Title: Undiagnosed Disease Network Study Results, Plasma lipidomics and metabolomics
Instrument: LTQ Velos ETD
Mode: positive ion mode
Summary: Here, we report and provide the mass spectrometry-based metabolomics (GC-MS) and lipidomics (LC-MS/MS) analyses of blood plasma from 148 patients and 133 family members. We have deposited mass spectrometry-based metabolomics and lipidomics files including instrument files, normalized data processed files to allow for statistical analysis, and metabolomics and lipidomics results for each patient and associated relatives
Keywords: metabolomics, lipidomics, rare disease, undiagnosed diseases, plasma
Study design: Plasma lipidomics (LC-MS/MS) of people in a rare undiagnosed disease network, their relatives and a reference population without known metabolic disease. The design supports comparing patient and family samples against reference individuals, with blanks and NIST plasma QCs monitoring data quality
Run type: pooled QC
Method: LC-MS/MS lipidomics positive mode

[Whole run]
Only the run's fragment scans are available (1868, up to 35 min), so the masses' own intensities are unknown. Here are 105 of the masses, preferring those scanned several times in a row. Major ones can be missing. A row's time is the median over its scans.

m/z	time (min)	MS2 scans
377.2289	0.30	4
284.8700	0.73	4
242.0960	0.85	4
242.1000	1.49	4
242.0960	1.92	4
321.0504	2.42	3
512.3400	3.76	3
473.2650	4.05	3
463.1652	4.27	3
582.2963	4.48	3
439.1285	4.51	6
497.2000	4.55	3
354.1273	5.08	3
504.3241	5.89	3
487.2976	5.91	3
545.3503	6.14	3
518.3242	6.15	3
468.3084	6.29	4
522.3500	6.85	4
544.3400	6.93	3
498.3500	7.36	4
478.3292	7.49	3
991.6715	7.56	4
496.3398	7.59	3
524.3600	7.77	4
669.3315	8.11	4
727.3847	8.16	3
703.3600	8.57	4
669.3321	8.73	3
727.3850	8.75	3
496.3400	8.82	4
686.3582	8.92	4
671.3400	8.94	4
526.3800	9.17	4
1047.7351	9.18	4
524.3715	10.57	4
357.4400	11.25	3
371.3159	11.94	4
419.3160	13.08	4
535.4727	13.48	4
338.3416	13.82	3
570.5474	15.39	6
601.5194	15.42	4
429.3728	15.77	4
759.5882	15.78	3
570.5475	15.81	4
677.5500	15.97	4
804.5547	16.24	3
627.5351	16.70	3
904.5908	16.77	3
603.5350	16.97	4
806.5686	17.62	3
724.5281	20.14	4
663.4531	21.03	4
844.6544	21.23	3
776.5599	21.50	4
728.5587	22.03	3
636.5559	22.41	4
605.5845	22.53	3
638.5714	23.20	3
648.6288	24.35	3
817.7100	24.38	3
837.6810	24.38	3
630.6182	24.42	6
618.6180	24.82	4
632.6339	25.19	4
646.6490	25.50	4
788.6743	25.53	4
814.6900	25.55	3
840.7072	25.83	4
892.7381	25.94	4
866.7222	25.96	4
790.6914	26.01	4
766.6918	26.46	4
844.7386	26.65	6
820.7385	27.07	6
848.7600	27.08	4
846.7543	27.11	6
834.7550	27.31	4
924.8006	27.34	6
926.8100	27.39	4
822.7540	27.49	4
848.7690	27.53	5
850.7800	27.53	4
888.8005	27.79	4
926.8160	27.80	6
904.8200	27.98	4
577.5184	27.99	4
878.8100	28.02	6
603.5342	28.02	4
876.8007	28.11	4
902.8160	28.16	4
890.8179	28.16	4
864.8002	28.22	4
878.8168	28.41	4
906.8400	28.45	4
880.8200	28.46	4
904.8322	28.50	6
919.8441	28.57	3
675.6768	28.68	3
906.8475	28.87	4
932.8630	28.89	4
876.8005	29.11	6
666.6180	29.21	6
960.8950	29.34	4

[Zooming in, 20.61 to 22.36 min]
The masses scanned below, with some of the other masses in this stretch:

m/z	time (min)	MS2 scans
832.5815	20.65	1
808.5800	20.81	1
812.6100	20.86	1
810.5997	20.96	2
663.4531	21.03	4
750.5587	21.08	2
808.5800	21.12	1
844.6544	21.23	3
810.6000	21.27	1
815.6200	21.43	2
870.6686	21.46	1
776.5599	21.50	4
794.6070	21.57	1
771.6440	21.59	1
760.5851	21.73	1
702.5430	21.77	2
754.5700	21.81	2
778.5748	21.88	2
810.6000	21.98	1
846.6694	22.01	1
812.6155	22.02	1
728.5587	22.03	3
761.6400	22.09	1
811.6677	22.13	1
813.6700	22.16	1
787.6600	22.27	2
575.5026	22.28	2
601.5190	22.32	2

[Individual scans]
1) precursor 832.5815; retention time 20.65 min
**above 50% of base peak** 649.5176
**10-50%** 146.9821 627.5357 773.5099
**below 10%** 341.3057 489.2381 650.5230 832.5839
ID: A weak lead: PC 38:4, C46H84NO8P, [M+Na]+.
Assigned peaks:
m/z 146.9821 C2H5NaO4P+
m/z 341.3057 C21H41O3+
m/z 489.2381 C25H39NaO6P+
m/z 627.5357 C41H71O4+
m/z 773.5099 C43H75NaO8P+ (loss of C3H9N)
m/z 832.5839 precursor

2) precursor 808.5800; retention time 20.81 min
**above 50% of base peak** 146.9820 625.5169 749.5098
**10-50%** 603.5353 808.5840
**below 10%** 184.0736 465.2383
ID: Ion formula probably C44H84NNaO8P+. Class: Glycerophospholipids.
Assigned peaks:
m/z 146.9820 C2H5NaO4P+
m/z 749.5098 C41H75NaO8P+ (loss of C3H9N)
m/z 808.5840 precursor

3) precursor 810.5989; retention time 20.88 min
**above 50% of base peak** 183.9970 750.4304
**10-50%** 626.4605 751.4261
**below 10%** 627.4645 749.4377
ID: The ion is C46H85NO8P+. Much of the strong signal is not assigned to this ion.

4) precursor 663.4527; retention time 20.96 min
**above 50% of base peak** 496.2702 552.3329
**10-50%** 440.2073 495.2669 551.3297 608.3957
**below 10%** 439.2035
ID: The ion is C42H64O4P+. A better scan would help confirm this.

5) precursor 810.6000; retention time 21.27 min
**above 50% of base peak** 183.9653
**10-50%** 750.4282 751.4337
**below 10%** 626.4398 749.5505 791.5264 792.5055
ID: Ion formula probably C46H85NO8P+. A better scan would help confirm this.

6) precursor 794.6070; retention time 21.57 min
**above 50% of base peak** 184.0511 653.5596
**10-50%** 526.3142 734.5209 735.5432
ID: Ion formula probably C46H85NO7P+. A better scan would help confirm this.

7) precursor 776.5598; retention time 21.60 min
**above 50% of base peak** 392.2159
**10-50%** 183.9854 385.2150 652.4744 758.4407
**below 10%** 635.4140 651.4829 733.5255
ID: The ion is C45H79NO7P+. A better scan would help confirm this.

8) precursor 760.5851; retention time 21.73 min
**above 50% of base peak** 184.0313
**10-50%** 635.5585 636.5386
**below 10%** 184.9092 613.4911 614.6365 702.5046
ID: Lipid PC 34:1 (C42H82NO8P, [M+H]+); chains and positions are not fixed.
Assigned peaks:
m/z 702.5046 C38H73NO8P+ (loss of C4H10)

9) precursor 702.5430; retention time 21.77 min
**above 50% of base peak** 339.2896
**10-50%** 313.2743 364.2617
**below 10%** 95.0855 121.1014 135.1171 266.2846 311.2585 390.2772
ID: Likely formula C39H76NO7P ([M+H]+, ion C39H77NO7P+). Class: Glycerophospholipids.
Assigned peaks:
m/z 95.0855 C7H11+
m/z 266.2846 C18H36N+
m/z 311.2585 C19H35O3+
m/z 313.2743 C19H37O3+
m/z 339.2896 C21H39O3+
m/z 364.2617 C18H39NO4P+

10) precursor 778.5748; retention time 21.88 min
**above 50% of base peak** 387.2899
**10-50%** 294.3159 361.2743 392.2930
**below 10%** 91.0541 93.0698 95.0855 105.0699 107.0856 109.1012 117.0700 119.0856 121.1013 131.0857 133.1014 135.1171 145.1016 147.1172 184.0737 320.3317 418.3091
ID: The ion is C45H81NO7P+. Class: Glycerophospholipids.
Assigned peaks:
m/z 91.0541 C7H7+
m/z 93.0698 C7H9+
m/z 95.0855 C7H11+
m/z 105.0699 C8H9+
m/z 107.0856 C8H11+
m/z 119.0856 C9H11+
m/z 121.1013 C9H13+
m/z 131.0857 C10H11+
m/z 133.1014 C10H13+
m/z 147.1172 C11H15+
m/z 294.3159 C20H40N+
m/z 361.2743 C23H37O3+
m/z 387.2899 C25H39O3+
m/z 392.2930 C20H43NO4P+

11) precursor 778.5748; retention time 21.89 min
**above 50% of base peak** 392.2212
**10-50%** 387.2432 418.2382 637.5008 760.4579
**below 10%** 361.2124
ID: The ion is C45H81NO7P+. Class: Glycerophospholipids. A better scan would help confirm this.
Assigned peaks:
m/z 418.2382 C27H32NO3+

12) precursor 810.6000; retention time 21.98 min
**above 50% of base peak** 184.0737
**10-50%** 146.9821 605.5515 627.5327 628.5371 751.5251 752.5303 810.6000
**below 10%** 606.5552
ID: The ion is C44H86NNaO8P+. Class: Glycerophospholipids.
Assigned peaks:
m/z 146.9821 C2H5NaO4P+
m/z 605.5515 C39H73O4+
m/z 751.5251 C41H77NaO8P+ (loss of C3H9N)
m/z 810.6000 precursor

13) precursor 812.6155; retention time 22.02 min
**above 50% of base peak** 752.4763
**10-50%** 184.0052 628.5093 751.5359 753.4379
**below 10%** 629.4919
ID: Ion formula probably C46H87NO8P+. A better scan would help confirm this. Much of the strong signal is not assigned to this ion.

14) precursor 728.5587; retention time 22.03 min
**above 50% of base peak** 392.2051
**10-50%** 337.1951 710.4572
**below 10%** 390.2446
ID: The ion is C41H79NO7P+. A better scan would help confirm this.

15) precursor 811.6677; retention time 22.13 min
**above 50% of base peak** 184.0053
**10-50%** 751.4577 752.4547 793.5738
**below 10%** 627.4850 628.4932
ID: Ion formula probably C47H92N2O6P+. A better scan would help confirm this. Much of the strong signal is not assigned to this ion.

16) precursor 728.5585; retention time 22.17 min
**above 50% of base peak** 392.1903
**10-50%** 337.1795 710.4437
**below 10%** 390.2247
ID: Ion formula probably C41H79NO7P+. A better scan would help confirm this.

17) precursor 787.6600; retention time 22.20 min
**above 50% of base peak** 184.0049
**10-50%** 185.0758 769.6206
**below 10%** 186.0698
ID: Ion formula probably C45H90N2O6P+. The selected precursor is its M+2 isotope peak.

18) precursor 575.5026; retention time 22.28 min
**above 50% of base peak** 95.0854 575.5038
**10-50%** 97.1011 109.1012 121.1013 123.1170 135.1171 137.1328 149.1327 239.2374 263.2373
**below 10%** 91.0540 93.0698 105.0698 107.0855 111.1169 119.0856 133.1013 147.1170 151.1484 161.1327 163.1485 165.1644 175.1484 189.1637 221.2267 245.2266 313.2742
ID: The ion is C37H67O4+. Class: Glycerolipids.
Assigned peaks:
m/z 91.0540 C7H7+
m/z 93.0698 C7H9+
m/z 95.0854 C7H11+
m/z 97.1011 C7H13+
m/z 105.0698 C8H9+
m/z 107.0855 C8H11+
m/z 109.1012 C8H13+
m/z 111.1169 C8H15+
m/z 119.0856 C9H11+
m/z 121.1013 C9H13+
m/z 123.1170 C9H15+
m/z 133.1013 C10H13+
m/z 135.1171 C10H15+
m/z 137.1328 C10H17+
m/z 147.1170 C11H15+
m/z 149.1327 C11H17+
m/z 151.1484 C11H19+
m/z 161.1327 C12H17+
m/z 163.1485 C12H19+
m/z 165.1644 C12H21+
m/z 175.1484 C13H19+
m/z 189.1637 C14H21+
m/z 221.2267 C16H29+
m/z 239.2374 C16H31O+
m/z 245.2266 C18H29+
m/z 263.2373 C18H31O+
m/z 313.2742 C19H37O3+
m/z 575.5038 precursor

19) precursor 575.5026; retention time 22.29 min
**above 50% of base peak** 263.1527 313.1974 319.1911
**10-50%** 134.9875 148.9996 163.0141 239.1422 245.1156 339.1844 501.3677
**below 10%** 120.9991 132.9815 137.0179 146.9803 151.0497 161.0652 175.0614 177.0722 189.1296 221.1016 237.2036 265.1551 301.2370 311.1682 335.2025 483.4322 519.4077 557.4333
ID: The ion is C37H67O4+. A better scan would help confirm this. Much of the strong signal is not assigned to this ion.

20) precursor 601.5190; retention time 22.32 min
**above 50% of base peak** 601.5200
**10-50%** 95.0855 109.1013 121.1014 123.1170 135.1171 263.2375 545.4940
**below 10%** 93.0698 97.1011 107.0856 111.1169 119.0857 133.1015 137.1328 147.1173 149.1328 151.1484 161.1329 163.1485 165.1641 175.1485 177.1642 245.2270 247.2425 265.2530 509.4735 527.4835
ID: Ion formula probably C39H69O4+.
Assigned peaks:
m/z 93.0698 C7H9+
m/z 95.0855 C7H11+
m/z 97.1011 C7H13+
m/z 107.0856 C8H11+
m/z 109.1013 C8H13+
m/z 111.1169 C8H15+
m/z 119.0857 C9H11+
m/z 121.1014 C9H13+
m/z 123.1170 C9H15+
m/z 133.1015 C10H13+
m/z 135.1171 C10H15+
m/z 137.1328 C10H17+
m/z 147.1173 C11H15+
m/z 149.1328 C11H17+
m/z 151.1484 C11H19+
m/z 161.1329 C12H17+
m/z 163.1485 C12H19+
m/z 165.1641 C12H21+
m/z 175.1485 C13H19+
m/z 177.1642 C13H21+
m/z 245.2270 C18H29+
m/z 247.2425 C18H31+
m/z 263.2375 C18H31O+
m/z 265.2530 C18H33O+
m/z 509.4735 C36H61O+ (loss of C3H8O3)
m/z 527.4835 C36H63O2+ (loss of C3H6O2)
m/z 545.4940 C36H65O3+ (loss of C3H4O)
m/z 601.5200 precursor

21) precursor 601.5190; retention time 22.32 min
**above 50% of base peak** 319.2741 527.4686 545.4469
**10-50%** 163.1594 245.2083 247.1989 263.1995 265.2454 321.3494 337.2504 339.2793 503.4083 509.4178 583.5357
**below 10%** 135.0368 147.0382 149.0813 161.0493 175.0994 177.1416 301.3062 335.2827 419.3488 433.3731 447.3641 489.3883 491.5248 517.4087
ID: Ion formula probably C39H69O4+. A better scan would help confirm this. Much of the strong signal is not assigned to this ion.

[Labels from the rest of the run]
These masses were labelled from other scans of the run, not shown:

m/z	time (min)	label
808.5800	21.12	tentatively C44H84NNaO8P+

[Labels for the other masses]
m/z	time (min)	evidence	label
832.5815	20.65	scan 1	tentatively PC 38:4, C46H84NO8P [M+Na]+
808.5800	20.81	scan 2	tentatively C44H84NNaO8P+
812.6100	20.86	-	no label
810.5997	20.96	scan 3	probably C46H85NO8P+ (the spectrum may be mixed)
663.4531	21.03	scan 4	probably C42H64O4P+
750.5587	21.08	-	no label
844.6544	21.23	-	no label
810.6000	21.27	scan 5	tentatively C46H85NO8P+
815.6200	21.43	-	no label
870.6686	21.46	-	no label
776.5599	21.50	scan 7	probably C45H79NO7P+
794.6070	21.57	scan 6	tentatively C46H85NO7P+
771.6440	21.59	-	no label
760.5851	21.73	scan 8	PC 34:1, C42H82NO8P [M+H]+
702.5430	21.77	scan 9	probably C39H76NO7P [M+H]+
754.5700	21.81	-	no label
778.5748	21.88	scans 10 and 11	C45H81NO7P+
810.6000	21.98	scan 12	C44H86NNaO8P+
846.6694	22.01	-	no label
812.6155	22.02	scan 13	tentatively C46H87NO8P+ (the spectrum may be mixed)
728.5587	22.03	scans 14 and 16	probably C41H79NO7P+
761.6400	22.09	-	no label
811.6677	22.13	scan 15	tentatively C47H92N2O6P+ (the spectrum may be mixed)
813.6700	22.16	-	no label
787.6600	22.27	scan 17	perhaps an isotope peak of C45H90N2O6P+
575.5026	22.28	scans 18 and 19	C37H67O4+
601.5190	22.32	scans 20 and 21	tentatively C39H69O4+